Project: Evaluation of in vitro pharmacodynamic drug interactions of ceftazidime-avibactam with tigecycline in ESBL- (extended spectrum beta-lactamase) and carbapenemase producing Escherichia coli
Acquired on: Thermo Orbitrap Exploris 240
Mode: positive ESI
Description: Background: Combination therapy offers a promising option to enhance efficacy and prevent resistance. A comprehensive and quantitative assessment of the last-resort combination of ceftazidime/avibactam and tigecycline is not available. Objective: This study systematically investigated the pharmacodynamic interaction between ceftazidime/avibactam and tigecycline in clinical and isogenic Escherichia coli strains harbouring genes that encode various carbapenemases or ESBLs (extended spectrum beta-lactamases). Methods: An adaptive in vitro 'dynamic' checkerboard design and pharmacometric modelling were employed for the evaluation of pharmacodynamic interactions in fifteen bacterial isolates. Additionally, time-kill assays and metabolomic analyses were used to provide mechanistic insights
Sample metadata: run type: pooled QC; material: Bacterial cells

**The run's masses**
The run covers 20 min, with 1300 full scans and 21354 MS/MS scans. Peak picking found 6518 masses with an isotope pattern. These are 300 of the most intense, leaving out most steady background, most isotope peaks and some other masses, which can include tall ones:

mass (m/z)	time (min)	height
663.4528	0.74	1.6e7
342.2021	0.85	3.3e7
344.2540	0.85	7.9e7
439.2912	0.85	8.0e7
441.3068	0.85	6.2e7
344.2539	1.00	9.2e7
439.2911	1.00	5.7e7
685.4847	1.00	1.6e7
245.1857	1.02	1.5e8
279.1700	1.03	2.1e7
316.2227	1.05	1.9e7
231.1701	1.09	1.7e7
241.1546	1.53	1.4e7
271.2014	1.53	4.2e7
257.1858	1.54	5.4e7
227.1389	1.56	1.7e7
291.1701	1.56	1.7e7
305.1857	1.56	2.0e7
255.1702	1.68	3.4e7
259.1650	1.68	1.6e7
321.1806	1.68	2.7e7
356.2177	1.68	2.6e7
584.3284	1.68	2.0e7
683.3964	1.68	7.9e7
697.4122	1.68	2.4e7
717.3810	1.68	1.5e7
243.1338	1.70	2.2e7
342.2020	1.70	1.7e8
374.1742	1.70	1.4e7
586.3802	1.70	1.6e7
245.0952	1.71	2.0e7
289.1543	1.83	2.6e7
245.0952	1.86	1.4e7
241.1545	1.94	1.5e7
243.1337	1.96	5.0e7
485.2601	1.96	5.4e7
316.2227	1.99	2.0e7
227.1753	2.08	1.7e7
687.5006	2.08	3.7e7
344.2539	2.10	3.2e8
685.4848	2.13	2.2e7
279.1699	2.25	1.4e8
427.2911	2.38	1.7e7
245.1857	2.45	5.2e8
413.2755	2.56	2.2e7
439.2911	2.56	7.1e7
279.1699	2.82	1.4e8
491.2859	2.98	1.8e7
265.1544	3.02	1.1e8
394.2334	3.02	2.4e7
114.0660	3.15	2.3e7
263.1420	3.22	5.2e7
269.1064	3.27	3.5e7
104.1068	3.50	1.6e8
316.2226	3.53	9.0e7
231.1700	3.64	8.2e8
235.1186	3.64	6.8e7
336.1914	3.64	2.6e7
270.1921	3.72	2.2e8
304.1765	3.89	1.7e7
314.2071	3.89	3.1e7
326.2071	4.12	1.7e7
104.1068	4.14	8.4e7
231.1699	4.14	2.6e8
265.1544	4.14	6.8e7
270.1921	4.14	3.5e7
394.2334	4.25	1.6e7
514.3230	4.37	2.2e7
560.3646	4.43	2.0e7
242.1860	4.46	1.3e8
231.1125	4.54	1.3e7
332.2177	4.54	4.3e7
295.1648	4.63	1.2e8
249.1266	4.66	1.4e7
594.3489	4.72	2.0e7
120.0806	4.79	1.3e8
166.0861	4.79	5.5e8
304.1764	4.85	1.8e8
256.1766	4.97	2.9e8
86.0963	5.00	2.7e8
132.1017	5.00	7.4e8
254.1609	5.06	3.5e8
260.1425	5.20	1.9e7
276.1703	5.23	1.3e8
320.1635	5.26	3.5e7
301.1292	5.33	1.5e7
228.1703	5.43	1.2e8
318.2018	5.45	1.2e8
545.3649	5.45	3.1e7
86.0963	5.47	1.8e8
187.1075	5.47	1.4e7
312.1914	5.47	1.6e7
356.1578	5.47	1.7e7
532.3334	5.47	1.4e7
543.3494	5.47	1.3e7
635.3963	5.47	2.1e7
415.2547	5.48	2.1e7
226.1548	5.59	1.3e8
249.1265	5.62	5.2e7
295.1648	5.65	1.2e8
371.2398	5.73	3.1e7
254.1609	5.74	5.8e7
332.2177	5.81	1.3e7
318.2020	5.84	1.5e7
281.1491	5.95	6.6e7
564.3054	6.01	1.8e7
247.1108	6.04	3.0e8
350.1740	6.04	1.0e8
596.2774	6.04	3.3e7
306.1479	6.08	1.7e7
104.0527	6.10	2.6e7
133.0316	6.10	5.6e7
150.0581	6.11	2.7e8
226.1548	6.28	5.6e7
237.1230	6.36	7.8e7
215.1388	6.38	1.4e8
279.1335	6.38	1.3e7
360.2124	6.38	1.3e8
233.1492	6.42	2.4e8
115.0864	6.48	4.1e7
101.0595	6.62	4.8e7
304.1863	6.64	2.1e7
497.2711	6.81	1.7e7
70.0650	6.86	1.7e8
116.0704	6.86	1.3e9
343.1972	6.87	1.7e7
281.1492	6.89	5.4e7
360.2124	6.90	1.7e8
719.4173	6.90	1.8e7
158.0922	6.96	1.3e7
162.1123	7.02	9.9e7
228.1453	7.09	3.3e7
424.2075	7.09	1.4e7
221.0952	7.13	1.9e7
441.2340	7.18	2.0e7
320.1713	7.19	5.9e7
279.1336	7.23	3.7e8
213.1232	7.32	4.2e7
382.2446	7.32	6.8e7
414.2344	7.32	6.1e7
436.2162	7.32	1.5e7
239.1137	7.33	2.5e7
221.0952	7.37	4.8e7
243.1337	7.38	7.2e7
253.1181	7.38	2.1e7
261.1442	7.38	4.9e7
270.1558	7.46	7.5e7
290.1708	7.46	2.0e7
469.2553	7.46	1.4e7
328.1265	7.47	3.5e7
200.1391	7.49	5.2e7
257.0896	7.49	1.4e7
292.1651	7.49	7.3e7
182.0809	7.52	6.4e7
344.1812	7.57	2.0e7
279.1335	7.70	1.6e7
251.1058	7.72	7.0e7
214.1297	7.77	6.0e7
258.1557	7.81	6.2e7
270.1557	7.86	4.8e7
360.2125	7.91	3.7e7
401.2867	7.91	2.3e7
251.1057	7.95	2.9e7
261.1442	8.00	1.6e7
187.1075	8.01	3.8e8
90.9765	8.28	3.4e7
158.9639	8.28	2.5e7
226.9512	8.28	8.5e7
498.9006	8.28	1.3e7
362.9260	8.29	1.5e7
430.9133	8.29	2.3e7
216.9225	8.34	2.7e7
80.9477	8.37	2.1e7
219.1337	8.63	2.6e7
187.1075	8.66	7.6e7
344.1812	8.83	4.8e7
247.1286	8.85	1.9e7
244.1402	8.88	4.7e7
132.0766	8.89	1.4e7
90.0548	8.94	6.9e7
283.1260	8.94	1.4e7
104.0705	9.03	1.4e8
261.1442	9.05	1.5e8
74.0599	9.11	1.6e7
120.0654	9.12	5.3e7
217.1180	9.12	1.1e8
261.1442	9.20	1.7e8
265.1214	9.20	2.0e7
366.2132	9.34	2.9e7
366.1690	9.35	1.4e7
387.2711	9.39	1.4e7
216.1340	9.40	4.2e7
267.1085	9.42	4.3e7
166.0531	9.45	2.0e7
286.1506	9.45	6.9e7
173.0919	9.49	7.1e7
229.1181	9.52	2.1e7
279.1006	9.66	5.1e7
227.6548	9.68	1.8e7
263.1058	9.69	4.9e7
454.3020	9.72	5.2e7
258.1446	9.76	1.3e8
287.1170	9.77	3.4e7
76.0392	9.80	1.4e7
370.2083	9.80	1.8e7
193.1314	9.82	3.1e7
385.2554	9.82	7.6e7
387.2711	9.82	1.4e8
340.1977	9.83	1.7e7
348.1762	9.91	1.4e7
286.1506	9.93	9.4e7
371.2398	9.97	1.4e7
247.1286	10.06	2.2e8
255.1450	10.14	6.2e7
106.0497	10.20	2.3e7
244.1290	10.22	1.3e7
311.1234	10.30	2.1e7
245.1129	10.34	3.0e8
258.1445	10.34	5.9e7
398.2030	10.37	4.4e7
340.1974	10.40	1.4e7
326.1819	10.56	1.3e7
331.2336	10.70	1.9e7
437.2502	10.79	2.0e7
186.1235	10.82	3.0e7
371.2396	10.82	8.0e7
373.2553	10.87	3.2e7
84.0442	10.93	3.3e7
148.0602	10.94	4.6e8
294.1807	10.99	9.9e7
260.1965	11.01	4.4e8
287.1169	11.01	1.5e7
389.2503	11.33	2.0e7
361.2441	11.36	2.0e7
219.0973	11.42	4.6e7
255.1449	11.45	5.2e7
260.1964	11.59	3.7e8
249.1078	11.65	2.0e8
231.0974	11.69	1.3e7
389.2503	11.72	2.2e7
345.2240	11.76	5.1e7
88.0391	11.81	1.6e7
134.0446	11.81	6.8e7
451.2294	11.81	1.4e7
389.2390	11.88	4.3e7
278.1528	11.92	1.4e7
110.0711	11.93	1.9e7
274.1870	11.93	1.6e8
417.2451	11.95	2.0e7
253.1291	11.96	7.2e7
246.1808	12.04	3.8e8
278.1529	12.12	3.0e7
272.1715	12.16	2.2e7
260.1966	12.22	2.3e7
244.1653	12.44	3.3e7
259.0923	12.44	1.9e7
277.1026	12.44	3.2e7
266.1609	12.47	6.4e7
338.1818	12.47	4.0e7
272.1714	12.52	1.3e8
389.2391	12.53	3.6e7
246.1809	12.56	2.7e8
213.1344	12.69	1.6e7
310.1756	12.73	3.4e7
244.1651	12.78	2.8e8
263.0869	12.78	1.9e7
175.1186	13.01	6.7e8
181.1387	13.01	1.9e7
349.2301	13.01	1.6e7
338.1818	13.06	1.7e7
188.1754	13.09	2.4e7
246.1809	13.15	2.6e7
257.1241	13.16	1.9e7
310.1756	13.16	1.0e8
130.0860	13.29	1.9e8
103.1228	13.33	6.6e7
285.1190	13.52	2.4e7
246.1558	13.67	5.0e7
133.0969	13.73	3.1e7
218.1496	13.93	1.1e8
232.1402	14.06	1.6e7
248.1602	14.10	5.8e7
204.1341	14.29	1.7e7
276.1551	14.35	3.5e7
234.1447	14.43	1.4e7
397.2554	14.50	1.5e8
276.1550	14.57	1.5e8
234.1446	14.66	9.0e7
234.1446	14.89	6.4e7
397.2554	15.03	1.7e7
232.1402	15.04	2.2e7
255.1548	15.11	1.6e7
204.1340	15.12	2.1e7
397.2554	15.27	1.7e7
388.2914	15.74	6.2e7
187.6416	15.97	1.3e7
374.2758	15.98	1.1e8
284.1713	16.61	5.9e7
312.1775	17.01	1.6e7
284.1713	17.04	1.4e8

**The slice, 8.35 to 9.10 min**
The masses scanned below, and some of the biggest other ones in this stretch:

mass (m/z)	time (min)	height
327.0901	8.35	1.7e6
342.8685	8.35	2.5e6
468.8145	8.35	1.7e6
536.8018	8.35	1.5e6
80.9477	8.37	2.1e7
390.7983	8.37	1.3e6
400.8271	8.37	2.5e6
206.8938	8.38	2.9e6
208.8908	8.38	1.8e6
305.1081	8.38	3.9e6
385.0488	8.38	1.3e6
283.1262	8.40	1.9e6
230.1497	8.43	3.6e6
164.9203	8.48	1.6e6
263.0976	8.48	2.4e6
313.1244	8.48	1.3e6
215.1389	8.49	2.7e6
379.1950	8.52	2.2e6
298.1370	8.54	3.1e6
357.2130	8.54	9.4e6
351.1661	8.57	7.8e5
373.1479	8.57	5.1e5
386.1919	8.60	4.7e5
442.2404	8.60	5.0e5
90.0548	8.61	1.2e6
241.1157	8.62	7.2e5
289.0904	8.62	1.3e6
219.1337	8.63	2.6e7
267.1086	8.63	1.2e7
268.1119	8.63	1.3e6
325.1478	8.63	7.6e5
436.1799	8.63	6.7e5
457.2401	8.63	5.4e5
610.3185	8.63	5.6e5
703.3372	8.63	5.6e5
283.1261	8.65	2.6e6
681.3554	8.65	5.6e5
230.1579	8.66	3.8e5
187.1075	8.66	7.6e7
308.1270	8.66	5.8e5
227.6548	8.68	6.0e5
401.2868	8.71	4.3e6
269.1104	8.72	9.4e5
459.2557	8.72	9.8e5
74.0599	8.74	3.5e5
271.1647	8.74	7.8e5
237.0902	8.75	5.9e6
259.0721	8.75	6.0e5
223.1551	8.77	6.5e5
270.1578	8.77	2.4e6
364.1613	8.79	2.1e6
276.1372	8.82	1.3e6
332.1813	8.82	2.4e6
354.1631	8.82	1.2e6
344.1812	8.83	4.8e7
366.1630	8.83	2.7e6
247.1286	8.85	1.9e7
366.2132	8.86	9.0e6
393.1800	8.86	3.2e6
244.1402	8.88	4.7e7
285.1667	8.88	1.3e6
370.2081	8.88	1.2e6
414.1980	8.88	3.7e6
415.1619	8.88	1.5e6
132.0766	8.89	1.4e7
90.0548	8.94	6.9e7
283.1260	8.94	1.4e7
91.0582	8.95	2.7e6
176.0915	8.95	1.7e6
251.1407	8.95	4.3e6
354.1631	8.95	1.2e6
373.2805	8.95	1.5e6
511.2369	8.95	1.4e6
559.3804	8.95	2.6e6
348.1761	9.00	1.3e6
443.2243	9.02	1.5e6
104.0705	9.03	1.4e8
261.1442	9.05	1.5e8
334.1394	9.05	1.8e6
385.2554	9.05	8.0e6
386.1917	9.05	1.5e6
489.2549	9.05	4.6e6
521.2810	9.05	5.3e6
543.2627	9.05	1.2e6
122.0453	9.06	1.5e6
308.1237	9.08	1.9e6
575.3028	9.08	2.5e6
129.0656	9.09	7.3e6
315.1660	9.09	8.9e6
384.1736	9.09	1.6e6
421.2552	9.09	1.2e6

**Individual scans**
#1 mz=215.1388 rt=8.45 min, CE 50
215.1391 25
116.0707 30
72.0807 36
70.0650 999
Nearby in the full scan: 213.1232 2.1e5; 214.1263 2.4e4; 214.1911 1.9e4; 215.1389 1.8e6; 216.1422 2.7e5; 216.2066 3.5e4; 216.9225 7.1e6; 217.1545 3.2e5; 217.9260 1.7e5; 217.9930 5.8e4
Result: Likely H-Pro-Val-OH, CC(C)C(NC(=O)C1CCCN1)C(=O)O or a close isomer (C10H18N2O3, [M+H]+). (p = 0.78). Likely class: Carboxylic acids and derivatives.
Peaks: 215.1391 = precursor; 70.0650 = C4H8N+

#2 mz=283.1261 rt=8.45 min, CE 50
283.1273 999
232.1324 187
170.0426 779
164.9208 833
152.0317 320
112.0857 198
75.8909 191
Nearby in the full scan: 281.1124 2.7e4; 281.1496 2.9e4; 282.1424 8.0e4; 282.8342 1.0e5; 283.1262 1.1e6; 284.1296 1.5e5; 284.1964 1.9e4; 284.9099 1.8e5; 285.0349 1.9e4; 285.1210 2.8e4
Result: Ion formula probably C11H20N2NaO5+.

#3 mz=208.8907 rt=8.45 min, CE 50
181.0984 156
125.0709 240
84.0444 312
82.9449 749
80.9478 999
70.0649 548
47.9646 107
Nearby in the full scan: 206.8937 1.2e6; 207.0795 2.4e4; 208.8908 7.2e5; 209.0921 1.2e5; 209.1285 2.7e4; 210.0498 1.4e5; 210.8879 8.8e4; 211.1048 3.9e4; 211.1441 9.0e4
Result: Likely inorganic or metal-containing ion. A better scan would help confirm this. (p = 0.78)

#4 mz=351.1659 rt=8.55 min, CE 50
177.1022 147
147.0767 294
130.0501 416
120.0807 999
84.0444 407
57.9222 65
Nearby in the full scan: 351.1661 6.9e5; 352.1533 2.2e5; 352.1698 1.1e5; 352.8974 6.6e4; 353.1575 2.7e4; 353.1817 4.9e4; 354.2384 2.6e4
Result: Likely Gly-Phe-Gln, NCC(=O)NC(Cc1ccccc1)C(=O)NC(CCC(N)=O)C(=O)O or a close isomer (C16H22N4O5, [M+H]+). (p = 0.74).
Peaks: 177.1022 = C10H13N2O+; 147.0767 = C5H11N2O3+; 130.0501 = C5H8NO3+; 120.0807 = C8H10N+; 84.0444 = C4H6NO+

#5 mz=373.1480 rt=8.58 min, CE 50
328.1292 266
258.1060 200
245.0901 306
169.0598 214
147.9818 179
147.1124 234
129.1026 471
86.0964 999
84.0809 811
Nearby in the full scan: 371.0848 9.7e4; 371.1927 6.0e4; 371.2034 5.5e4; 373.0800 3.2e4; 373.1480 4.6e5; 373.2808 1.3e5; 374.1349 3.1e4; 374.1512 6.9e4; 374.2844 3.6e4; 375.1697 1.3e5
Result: Comes out with scan 4, and together they fit one molecule, C16H22N4O5, as [M+H]+ there and [M+Na]+ here. So this ion is probably C16H22N4NaO5+.
Peaks: 258.1060 = C8H17N3NaO5+; 245.0901 = C11H14N2NaO3+; 169.0598 = C7H9N2O3+; 147.1124 = C6H15N2O2+; 129.1026 = C6H13N2O+; 86.0964 = C5H12N+; 84.0809 = C5H10N+

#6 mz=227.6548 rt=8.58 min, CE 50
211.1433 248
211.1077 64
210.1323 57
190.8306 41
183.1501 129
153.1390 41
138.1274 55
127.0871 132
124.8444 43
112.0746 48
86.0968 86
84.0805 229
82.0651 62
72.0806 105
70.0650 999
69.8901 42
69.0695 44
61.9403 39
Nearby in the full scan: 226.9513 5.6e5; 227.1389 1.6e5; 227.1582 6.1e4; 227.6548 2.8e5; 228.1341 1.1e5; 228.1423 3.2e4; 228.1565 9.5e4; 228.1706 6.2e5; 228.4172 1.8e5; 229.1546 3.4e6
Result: No annotation.

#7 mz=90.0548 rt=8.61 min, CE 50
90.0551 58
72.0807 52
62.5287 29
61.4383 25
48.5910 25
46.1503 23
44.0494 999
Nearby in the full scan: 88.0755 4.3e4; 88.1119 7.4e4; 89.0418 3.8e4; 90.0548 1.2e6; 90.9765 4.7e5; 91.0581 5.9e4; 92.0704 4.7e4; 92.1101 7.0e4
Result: Likely formula C3H7NO2 ([M+H]+, ion C3H8NO2+). (p = 0.99). Likely class: Carboxylic acids and derivatives.
Possible structures for C3H7NO2 [M+H]+ (probability): Alanine, CC(N)C(=O)O 0.26; Sarcosine, CNCC(=O)O 0.13; not listed 0.61
Peaks: 90.0551 = precursor; 44.0494 = C2H6N+ (CH2O2 lost)

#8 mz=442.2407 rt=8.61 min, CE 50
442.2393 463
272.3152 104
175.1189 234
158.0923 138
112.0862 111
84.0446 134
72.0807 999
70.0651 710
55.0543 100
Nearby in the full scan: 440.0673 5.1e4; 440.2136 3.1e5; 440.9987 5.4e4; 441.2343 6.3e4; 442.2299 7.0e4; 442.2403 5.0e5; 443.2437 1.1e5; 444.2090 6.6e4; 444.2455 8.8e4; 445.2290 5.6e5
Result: By mass alone: 158.0923 C6H12N3O2+, 84.0446 C4H6NO+, 72.0807 C4H10N+, 70.0651 C4H8N+, 55.0543 C4H7+. Possible markers: 70.0651 (proline immonium).

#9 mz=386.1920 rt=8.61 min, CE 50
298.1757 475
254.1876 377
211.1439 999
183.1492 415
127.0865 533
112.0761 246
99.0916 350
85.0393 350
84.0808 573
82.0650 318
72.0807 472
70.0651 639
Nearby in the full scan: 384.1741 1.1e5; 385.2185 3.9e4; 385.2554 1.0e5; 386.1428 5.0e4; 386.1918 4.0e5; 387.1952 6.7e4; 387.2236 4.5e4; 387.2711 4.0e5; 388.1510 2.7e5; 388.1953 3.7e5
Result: Ion formula probably C17H28N3O7+. (p = 0.83).
Peaks: 298.1757 = C14H24N3O4+ (C3H4O3 lost); 211.1439 = C11H19N2O2+; 183.1492 = C10H19N2O+; 127.0865 = C6H11N2O+; 112.0761 = C6H10NO+; 99.0916 = C5H11N2+; 85.0393 = C3H5N2O+; 84.0808 = C5H10N+; 82.0650 = C5H8N+; 72.0807 = C4H10N+; 70.0651 = C4H8N+

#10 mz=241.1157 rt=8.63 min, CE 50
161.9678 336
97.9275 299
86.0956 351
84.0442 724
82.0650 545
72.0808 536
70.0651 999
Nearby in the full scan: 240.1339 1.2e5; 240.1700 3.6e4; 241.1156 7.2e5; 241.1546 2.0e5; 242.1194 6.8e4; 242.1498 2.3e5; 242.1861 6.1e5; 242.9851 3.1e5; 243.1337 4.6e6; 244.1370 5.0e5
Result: Likely formula C9H18N2O4 ([M+Na]+, ion C9H18N2NaO4+). A better scan would help confirm this. (p = 0.79).
Peaks: 86.0956 = C5H12N+; 84.0442 = C4H6NO+; 82.0650 = C5H8N+; 72.0808 = C4H10N+; 70.0651 = C4H8N+

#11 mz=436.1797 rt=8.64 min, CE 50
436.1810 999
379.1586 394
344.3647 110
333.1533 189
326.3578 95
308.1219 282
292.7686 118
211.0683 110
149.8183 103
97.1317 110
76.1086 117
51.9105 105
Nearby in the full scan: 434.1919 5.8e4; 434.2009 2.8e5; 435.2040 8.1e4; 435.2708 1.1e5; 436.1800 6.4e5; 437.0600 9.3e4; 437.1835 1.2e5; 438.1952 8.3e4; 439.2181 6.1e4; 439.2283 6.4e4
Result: Likely formula C17H27N5O7 ([M+Na]+, ion C17H27N5NaO7+). (p = 0.86). Likely class: Polypeptides. A better scan would help confirm this.
Possible structures for C17H27N5O7 [M+Na]+ (probability): CC(=O)NC(C)C(=O)N1CCCC1C(=O)NCC(=O)NC(C)C(=O)NCC(=O)O (in silico) 0.11; not listed 0.89
Peaks: 436.1810 = precursor; 379.1586 = C15H24N4NaO6+ (C2H3NO lost); 333.1533 = C14H22N4NaO4+; 308.1219 = C12H19N3NaO5+; 211.0683 = C7H12N2NaO4+

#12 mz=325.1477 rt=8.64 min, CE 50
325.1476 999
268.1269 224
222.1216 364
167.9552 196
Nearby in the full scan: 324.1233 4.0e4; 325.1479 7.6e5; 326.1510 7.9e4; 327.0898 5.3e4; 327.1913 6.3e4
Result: Ion formula probably C12H22N4NaO5+. (p = 0.51).
Possible structures for C12H22N4O5 [M+Na]+ (probability): CC(C)CC(NC(=O)CN)C(=O)NCC(=O)NCC(=O)O 0.40; not listed 0.60
Peaks: 325.1476 = precursor; 268.1269 = C10H19N3NaO4+ (C2H3NO lost); 222.1216 = C9H17N3NaO2+

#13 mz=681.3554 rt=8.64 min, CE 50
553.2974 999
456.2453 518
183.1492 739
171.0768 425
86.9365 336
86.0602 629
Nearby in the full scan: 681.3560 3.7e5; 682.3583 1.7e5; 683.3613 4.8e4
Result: Likely formula C30H48N8O10 ([M+H]+, ion C30H49N8O10+). This ion alone may not settle the call. (p = 0.79).
Peaks: 553.2974 = C25H41N6O8+; 456.2453 = C20H34N5O7+; 183.1492 = C10H19N2O+; 171.0768 = C7H11N2O3+; 86.0602 = C4H8NO+

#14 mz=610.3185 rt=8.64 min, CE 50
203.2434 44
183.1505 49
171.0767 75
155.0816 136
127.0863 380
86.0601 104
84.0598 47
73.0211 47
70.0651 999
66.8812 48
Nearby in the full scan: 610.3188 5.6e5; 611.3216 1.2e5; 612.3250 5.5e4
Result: Ion formula probably C27H44N7O9+. (p = 0.58).
Peaks: 171.0767 = C7H11N2O3+; 155.0816 = C7H11N2O2+; 127.0863 = C6H11N2O+; 86.0601 = C4H8NO+; 70.0651 = C4H8N+

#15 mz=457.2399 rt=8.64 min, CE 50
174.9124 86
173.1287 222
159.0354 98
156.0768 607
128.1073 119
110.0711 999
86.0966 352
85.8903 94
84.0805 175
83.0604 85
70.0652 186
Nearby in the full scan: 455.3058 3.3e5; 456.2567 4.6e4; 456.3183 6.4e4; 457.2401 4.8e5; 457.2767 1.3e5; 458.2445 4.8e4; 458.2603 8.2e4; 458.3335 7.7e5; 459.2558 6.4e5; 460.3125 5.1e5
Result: Ion formula probably C19H33N6O7+. (p = 0.69).
Peaks: 173.1287 = C8H17N2O2+; 156.0768 = C6H10N3O2+; 128.1073 = C7H14NO+; 110.0711 = C5H8N3+; 86.0966 = C5H12N+; 84.0805 = C5H10N+; 83.0604 = C4H7N2+; 70.0652 = C4H8N+

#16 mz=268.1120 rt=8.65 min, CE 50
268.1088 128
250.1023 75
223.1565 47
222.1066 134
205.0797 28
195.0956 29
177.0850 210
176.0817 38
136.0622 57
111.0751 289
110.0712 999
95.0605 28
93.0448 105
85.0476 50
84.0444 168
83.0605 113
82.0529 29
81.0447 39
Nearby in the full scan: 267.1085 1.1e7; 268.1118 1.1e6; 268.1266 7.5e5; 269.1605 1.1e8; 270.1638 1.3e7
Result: [M+H]+ of C11H14N4O4; a weak lead is O=C1CCC(C(=O)NC(Cc2cnc[nH]2)C(=O)O)N1 or something close to it. What was isolated is the M+1 isotope of that ion. (p = 0.57)

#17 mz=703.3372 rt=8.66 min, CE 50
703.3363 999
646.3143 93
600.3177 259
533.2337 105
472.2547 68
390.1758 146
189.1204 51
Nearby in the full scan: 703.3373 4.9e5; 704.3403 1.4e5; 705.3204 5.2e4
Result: Elutes with scan 13, and together they fit one molecule, C30H48N8O10, as [M+H]+ there and [M+Na]+ here. So this ion is probably C30H48N8NaO10+.

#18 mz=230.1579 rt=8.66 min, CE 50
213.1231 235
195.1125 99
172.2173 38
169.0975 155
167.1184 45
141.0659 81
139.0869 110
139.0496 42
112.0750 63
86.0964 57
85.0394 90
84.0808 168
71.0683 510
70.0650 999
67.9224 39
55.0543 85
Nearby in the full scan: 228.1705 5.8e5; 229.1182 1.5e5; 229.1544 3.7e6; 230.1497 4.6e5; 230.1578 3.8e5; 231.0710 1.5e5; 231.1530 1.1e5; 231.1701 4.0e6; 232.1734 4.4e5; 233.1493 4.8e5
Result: Composition C11H21N2O3+; not identified further. What was isolated is the M+1 isotope of that ion. (p = 0.92) The spectrum may be mixed.

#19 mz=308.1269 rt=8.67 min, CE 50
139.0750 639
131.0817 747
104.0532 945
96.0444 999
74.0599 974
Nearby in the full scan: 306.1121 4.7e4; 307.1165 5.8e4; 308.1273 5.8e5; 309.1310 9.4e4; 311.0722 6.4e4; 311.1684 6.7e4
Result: [M+H]+ of C11H21N3O5S; a weak lead is Gly-Thr-Met, CSCCC(NC(=O)C(NC(=O)CN)C(C)O)C(=O)O or something close to it. A better scan would help confirm this. (p = 0.58).
Peaks: 139.0750 = C8H11O2+; 131.0817 = C5H11N2O2+; 104.0532 = C4H10NS+; 96.0444 = C5H6NO+; 74.0599 = C3H8NO+

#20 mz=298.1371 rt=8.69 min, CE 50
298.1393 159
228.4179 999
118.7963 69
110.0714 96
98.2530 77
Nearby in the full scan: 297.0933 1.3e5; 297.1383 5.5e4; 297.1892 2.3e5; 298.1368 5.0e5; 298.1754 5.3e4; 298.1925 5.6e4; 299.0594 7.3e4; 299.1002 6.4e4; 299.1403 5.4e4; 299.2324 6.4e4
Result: Ion formula probably C11H21N3NaO5+. A better scan would help confirm this. Some main peaks are unassigned, so the spectrum may be mixed.

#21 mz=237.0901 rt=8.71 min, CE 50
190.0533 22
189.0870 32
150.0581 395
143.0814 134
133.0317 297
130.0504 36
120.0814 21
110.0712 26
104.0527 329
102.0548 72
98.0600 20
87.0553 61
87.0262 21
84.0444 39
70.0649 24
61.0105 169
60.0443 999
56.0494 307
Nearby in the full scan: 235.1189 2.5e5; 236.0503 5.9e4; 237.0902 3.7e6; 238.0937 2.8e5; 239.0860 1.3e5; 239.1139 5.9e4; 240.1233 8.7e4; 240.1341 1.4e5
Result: [M+H]+ of C8H16N2O4S; a weak lead is Serylmethionine, CSCCC(NC(=O)C(N)CO)C(=O)O or something close to it. (p = 0.65). Likely class: Carboxylic acids and derivatives.
Peaks: 150.0581 = C5H12NO2S+ (C3H5NO2 lost); 143.0814 = C6H11N2O2+ (C2H6O2S lost); 133.0317 = C5H9O2S+; 104.0527 = C4H10NS+; 102.0548 = C4H8NO2+; 87.0553 = C3H7N2O+; 61.0105 = C2H5S+; 60.0443 = C2H6NO+; 56.0494 = C3H6N+

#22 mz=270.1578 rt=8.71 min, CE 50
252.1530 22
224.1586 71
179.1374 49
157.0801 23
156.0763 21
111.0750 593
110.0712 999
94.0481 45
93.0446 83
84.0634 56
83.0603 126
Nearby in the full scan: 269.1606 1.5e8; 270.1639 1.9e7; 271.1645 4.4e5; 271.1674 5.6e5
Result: By mass alone: 110.0712 C5H8N3+, 93.0446 C5H5N2+, 83.0603 C4H7N2+. Possible markers: 110.0712 (histidine immonium). The spectrum may be mixed.

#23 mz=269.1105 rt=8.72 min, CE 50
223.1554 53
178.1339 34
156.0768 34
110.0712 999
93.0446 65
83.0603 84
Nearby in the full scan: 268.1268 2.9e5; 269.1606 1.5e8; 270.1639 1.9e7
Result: Composition C10H18N2NaO5+; not identified further. This ion alone may not settle the call. The spectrum may be mixed.

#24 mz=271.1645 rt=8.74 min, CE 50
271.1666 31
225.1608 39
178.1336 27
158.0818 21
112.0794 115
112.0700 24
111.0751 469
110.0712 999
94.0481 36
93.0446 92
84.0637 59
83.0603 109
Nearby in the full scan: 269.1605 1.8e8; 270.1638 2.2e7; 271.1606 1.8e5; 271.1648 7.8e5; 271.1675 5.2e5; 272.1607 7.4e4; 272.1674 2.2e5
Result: By mass alone: 110.0712 C5H8N3+, 93.0446 C5H5N2+, 83.0603 C4H7N2+. Possible markers: 110.0712 (histidine immonium).

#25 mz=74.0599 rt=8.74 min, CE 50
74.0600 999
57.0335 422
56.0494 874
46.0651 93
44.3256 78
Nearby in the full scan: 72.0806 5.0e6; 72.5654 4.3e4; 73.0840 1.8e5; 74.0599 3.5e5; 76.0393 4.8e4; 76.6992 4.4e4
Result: Composition C3H8NO+; not identified further. May be an in-source fragment. (p = 1.00).
Peaks: 74.0600 = precursor; 57.0335 = C3H5O+ (NH3 lost); 56.0494 = C3H6N+ (H2O lost); 46.0651 = C2H8N+ (CO lost)

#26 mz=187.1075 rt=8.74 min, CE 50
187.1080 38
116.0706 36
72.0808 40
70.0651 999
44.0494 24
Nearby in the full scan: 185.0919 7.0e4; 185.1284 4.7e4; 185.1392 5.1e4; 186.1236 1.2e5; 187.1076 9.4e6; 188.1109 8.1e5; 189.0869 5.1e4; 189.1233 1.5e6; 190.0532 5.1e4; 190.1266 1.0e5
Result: [M+H]+ of C8H14N2O3; a weak lead is Alanyl-proline, CC(N)C(=O)N1CCCC1C(=O)O or something close to it. (p = 0.63).
Peaks: 187.1080 = precursor; 72.0808 = C4H10N+; 70.0651 = C4H8N+

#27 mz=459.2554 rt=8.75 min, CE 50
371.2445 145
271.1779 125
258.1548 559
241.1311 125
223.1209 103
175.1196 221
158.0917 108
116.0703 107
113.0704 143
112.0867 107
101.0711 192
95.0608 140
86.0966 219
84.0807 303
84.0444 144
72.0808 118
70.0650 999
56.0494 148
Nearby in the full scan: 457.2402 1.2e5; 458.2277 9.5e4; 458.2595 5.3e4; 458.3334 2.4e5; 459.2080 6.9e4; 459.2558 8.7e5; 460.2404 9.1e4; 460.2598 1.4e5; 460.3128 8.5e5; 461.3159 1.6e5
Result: Ion formula probably C19H35N6O7+. This spectrum alone may not be enough to confirm it. (p = 0.74).
Peaks: 223.1209 = C12H17NO3+•; 175.1196 = C6H15N4O2+; 158.0917 = C6H12N3O2+; 116.0703 = C5H10NO2+; 113.0704 = C5H9N2O+; 112.0867 = C5H10N3+; 101.0711 = C4H9N2O+; 95.0608 = C5H7N2+; 86.0966 = C5H12N+; 84.0807 = C5H10N+; 84.0444 = C4H6NO+; 72.0808 = C4H10N+; 70.0650 = C4H8N+; 56.0494 = C3H6N+

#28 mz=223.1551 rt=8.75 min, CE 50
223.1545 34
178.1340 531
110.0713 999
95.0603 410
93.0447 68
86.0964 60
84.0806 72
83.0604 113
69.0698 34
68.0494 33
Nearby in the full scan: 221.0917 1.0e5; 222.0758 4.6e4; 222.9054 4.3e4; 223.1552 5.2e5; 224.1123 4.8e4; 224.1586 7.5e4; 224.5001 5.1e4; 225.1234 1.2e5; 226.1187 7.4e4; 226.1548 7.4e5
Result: [M+H]+ of C11H18N4O; a weak lead is 2-amino-N-cyclopentyl-3-(1H-imidazol-5-yl)propanamide, NC(Cc1cnc[nH]1)C(=O)NC1CCCC1 or something close to it. (p = 0.52).
Possible structures for C11H18N4O [M+H]+ (probability): 2-amino-N-cyclopentyl-3-(1H-imidazol-5-yl)propanamide, NC(Cc1cnc[nH]1)C(=O)NC1CCCC1 0.23; 2-(cyclopentylamino)-3-(1H-imidazol-5-yl)propanamide, NC(=O)C(Cc1cnc[nH]1)NC1CCCC1 0.11; 2-amino-3-(1H-imidazol-5-yl)-1-piperidin-1-ylpropan-1-one, NC(Cc1cnc[nH]1)C(=O)N1CCCCC1 0.05; not listed 0.61
Peaks: 223.1545 = precursor; 178.1340 = C10H16N3+ (CH3NO lost); 110.0713 = C5H8N3+; 95.0603 = C5H7N2+; 93.0447 = C5H5N2+; 86.0964 = C5H12N+; 84.0806 = C5H10N+; 83.0604 = C4H7N2+

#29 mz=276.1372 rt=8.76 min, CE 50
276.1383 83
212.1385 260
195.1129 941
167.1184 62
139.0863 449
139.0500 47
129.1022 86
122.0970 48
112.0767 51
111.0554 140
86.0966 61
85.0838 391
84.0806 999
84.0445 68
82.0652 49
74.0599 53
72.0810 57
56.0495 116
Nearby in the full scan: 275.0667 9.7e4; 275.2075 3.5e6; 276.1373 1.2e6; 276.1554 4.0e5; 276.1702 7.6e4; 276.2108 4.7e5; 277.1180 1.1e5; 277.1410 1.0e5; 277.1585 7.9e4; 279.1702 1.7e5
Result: By mass alone: 139.0863 C7H11N2O+, 129.1022 C6H13N2O+, 111.0554 C5H7N2O+, 86.0966 C5H12N+, 84.0806 C5H10N+, 84.0445 C4H6NO+, 74.0599 C3H8NO+, 72.0810 C4H10N+, 56.0495 C3H6N+. Possible markers: 84.0806 (lysine or pipecolate immonium). Formula candidates: C11H22N3O3S+ 0.48.

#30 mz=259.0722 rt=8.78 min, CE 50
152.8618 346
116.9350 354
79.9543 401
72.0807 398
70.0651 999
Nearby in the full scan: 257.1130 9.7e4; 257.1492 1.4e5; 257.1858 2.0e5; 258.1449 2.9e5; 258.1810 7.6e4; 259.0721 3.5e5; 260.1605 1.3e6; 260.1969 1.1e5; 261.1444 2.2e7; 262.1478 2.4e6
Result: Appears at about the same time as scan 21, and together they fit one molecule, C8H16N2O4S, as [M+H]+ there and [M+Na]+ here. [M+Na]+ of C8H16N2O4S; a weak lead is Serylmethionine, CSCCC(NC(=O)C(N)CO)C(=O)O or something close to it. This ion alone may not settle the call. (p = 0.59).
Peaks: 72.0807 = C4H10N+; 70.0651 = C4H8N+

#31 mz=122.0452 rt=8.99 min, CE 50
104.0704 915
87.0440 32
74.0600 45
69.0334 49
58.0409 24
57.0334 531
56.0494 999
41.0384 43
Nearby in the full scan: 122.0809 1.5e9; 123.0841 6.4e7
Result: Ion formula probably C3H8NO4+. The spectrum may be mixed.

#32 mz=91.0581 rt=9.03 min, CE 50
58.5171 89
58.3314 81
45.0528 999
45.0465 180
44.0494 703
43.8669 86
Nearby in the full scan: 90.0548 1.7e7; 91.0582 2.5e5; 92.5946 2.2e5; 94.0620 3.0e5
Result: Composition C3H8NO2+; not identified further. What was isolated is the M+1 isotope of that ion.

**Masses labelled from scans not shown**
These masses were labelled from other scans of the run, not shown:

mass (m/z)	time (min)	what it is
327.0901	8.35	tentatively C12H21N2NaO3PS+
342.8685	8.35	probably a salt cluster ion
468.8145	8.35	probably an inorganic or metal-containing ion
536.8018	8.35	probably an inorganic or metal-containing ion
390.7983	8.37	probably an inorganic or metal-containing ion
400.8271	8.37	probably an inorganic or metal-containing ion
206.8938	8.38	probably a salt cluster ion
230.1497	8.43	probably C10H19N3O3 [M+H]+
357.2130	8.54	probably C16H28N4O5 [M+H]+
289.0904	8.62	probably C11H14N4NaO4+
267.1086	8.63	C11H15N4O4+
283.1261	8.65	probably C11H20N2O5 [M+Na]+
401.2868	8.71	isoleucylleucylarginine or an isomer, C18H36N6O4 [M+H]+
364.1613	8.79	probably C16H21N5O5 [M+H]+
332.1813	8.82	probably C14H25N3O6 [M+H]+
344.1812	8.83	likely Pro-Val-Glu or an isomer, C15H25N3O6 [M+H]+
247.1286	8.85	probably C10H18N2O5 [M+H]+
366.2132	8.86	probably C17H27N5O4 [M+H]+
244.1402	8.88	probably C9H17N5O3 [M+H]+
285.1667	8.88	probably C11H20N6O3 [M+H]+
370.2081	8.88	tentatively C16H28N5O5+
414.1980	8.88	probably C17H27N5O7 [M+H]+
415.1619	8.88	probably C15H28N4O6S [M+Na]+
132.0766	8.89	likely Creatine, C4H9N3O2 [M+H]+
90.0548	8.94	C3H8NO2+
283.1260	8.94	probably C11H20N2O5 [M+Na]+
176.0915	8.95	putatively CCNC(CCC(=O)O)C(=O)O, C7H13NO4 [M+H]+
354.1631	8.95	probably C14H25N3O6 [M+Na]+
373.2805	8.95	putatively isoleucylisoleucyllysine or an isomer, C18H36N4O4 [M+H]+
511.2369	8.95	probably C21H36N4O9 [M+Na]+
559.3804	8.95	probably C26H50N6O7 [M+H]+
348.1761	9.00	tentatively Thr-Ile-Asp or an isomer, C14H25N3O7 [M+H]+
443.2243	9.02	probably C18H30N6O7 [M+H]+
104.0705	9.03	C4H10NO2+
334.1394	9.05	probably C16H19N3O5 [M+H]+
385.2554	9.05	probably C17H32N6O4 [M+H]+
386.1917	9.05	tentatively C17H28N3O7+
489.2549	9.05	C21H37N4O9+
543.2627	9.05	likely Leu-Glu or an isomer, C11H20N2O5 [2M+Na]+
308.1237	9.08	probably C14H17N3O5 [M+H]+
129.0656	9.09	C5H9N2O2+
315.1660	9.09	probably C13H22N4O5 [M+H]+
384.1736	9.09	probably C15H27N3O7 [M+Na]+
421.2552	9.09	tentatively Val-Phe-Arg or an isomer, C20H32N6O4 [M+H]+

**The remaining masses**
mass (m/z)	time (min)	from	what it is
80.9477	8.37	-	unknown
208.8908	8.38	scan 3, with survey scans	probably an isotope peak of 206.8938
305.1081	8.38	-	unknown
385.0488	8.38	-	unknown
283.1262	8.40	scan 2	tentatively C11H20N2NaO5+
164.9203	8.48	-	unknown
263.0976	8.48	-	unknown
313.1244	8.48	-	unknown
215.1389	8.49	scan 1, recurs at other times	likely H-Pro-Val-OH or an isomer, C10H18N2O3 [M+H]+ (perhaps background, or a peak's tail)
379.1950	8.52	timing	probably [M+Na]+ of the molecule that gives 357.2130 (C16H28N4O5)
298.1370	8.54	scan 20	tentatively C11H21N3NaO5+ (the spectrum may be mixed)
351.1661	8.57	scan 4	likely Gly-Phe-Gln or an isomer, C16H22N4O5 [M+H]+
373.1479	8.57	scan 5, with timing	probably [M+Na]+ of the molecule that gives 351.1661 (likely Gly-Phe-Gln or an isomer)
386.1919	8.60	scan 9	tentatively C17H28N3O7+
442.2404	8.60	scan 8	unknown
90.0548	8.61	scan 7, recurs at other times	probably C3H7NO2 [M+H]+ (perhaps background, or a peak's tail)
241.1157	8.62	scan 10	probably C9H18N2O4 [M+Na]+
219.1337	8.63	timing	probably [M+H]+ of the molecule that gives 241.1157 (C9H18N2O4)
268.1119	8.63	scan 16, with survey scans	probably an isotope peak of 267.1086
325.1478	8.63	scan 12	tentatively C12H22N4NaO5+
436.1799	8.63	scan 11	probably C17H27N5O7 [M+Na]+
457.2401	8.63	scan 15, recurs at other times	tentatively C19H33N6O7+ (perhaps background, or a peak's tail)
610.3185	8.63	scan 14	tentatively C27H44N7O9+
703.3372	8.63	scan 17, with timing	probably [M+Na]+ of the molecule that gives 681.3554 (C30H48N8O10)
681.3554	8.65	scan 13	probably C30H48N8O10 [M+H]+
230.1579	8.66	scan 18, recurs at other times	perhaps an isotope peak of C11H21N2O3+ (perhaps background, or a peak's tail)
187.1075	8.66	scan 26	tentatively Alanyl-proline or an isomer, C8H14N2O3 [M+H]+
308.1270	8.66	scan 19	tentatively Gly-Thr-Met or an isomer, C11H21N3O5S [M+H]+
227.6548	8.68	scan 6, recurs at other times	unknown (perhaps background, or a peak's tail)
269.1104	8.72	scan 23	probably C10H18N2NaO5+ (the spectrum may be mixed)
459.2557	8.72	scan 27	tentatively C19H35N6O7+
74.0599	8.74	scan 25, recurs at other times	C3H8NO+ (perhaps background, or a peak's tail)
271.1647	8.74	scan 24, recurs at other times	unknown (perhaps background, or a peak's tail)
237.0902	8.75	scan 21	tentatively Serylmethionine or an isomer, C8H16N2O4S [M+H]+
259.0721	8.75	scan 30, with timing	probably [M+Na]+ of the molecule that gives 237.0902 (tentatively Serylmethionine or an isomer)
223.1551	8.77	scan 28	tentatively 2-amino-N-cyclopentyl-3-(1H-imidazol-5-yl)propanamide or an isomer, C11H18N4O [M+H]+
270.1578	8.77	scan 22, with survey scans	probably an isotope peak of 269.1605
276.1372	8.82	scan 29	unknown
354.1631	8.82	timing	probably [M+Na]+ of the molecule that gives 332.1813 (C14H25N3O6)
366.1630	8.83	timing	probably [M+Na]+ of the molecule that gives 344.1812 (likely Pro-Val-Glu or an isomer)
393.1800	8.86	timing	probably [M+H]+ of the molecule that gives 415.1619 (C15H28N4O6S)
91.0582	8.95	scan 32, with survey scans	probably an isotope peak of 90.0548
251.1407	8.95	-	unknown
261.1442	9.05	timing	probably [M+H]+ of the molecule that gives 543.2627 (likely Leu-Glu or an isomer)
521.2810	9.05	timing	probably [2M+H]+ of the molecule that gives 543.2627 (likely Leu-Glu or an isomer)
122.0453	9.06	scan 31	tentatively C3H8NO4+ (the spectrum may be mixed)
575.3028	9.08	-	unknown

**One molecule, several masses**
- At 8.54 min, 2 masses probably come from one molecule, C16H28N4O5: 357.2130 [M+H]+ and 379.1950 [M+Na]+.
- At 8.57 min, 2 masses probably come from one molecule, likely Gly-Phe-Gln or an isomer (C16H22N4O5): 351.1661 [M+H]+ and 373.1479 [M+Na]+.
- At 8.62 min, 2 masses probably come from one molecule, C9H18N2O4: 241.1157 [M+Na]+ and 219.1337 [M+H]+.
- At 8.65 min, 2 masses probably come from one molecule, C30H48N8O10: 681.3554 [M+H]+ and 703.3372 [M+Na]+.
- At 8.75 min, 2 masses probably come from one molecule, tentatively Serylmethionine or an isomer (C8H16N2O4S): 237.0902 [M+H]+ and 259.0721 [M+Na]+.
- At 8.82 min, 2 masses probably come from one molecule, C14H25N3O6: 332.1813 [M+H]+ and 354.1631 [M+Na]+.
- At 8.83 min, 2 masses probably come from one molecule, likely Pro-Val-Glu or an isomer (C15H25N3O6): 344.1812 [M+H]+ and 366.1630 [M+Na]+.
- At 8.88 min, 2 masses probably come from one molecule, C15H28N4O6S: 415.1619 [M+Na]+ and 393.1800 [M+H]+.
- At 9.05 min, 3 masses probably come from one molecule, likely Leu-Glu or an isomer (C11H20N2O5): 543.2627 [2M+Na]+, 261.1442 [M+H]+ and 521.2810 [2M+H]+.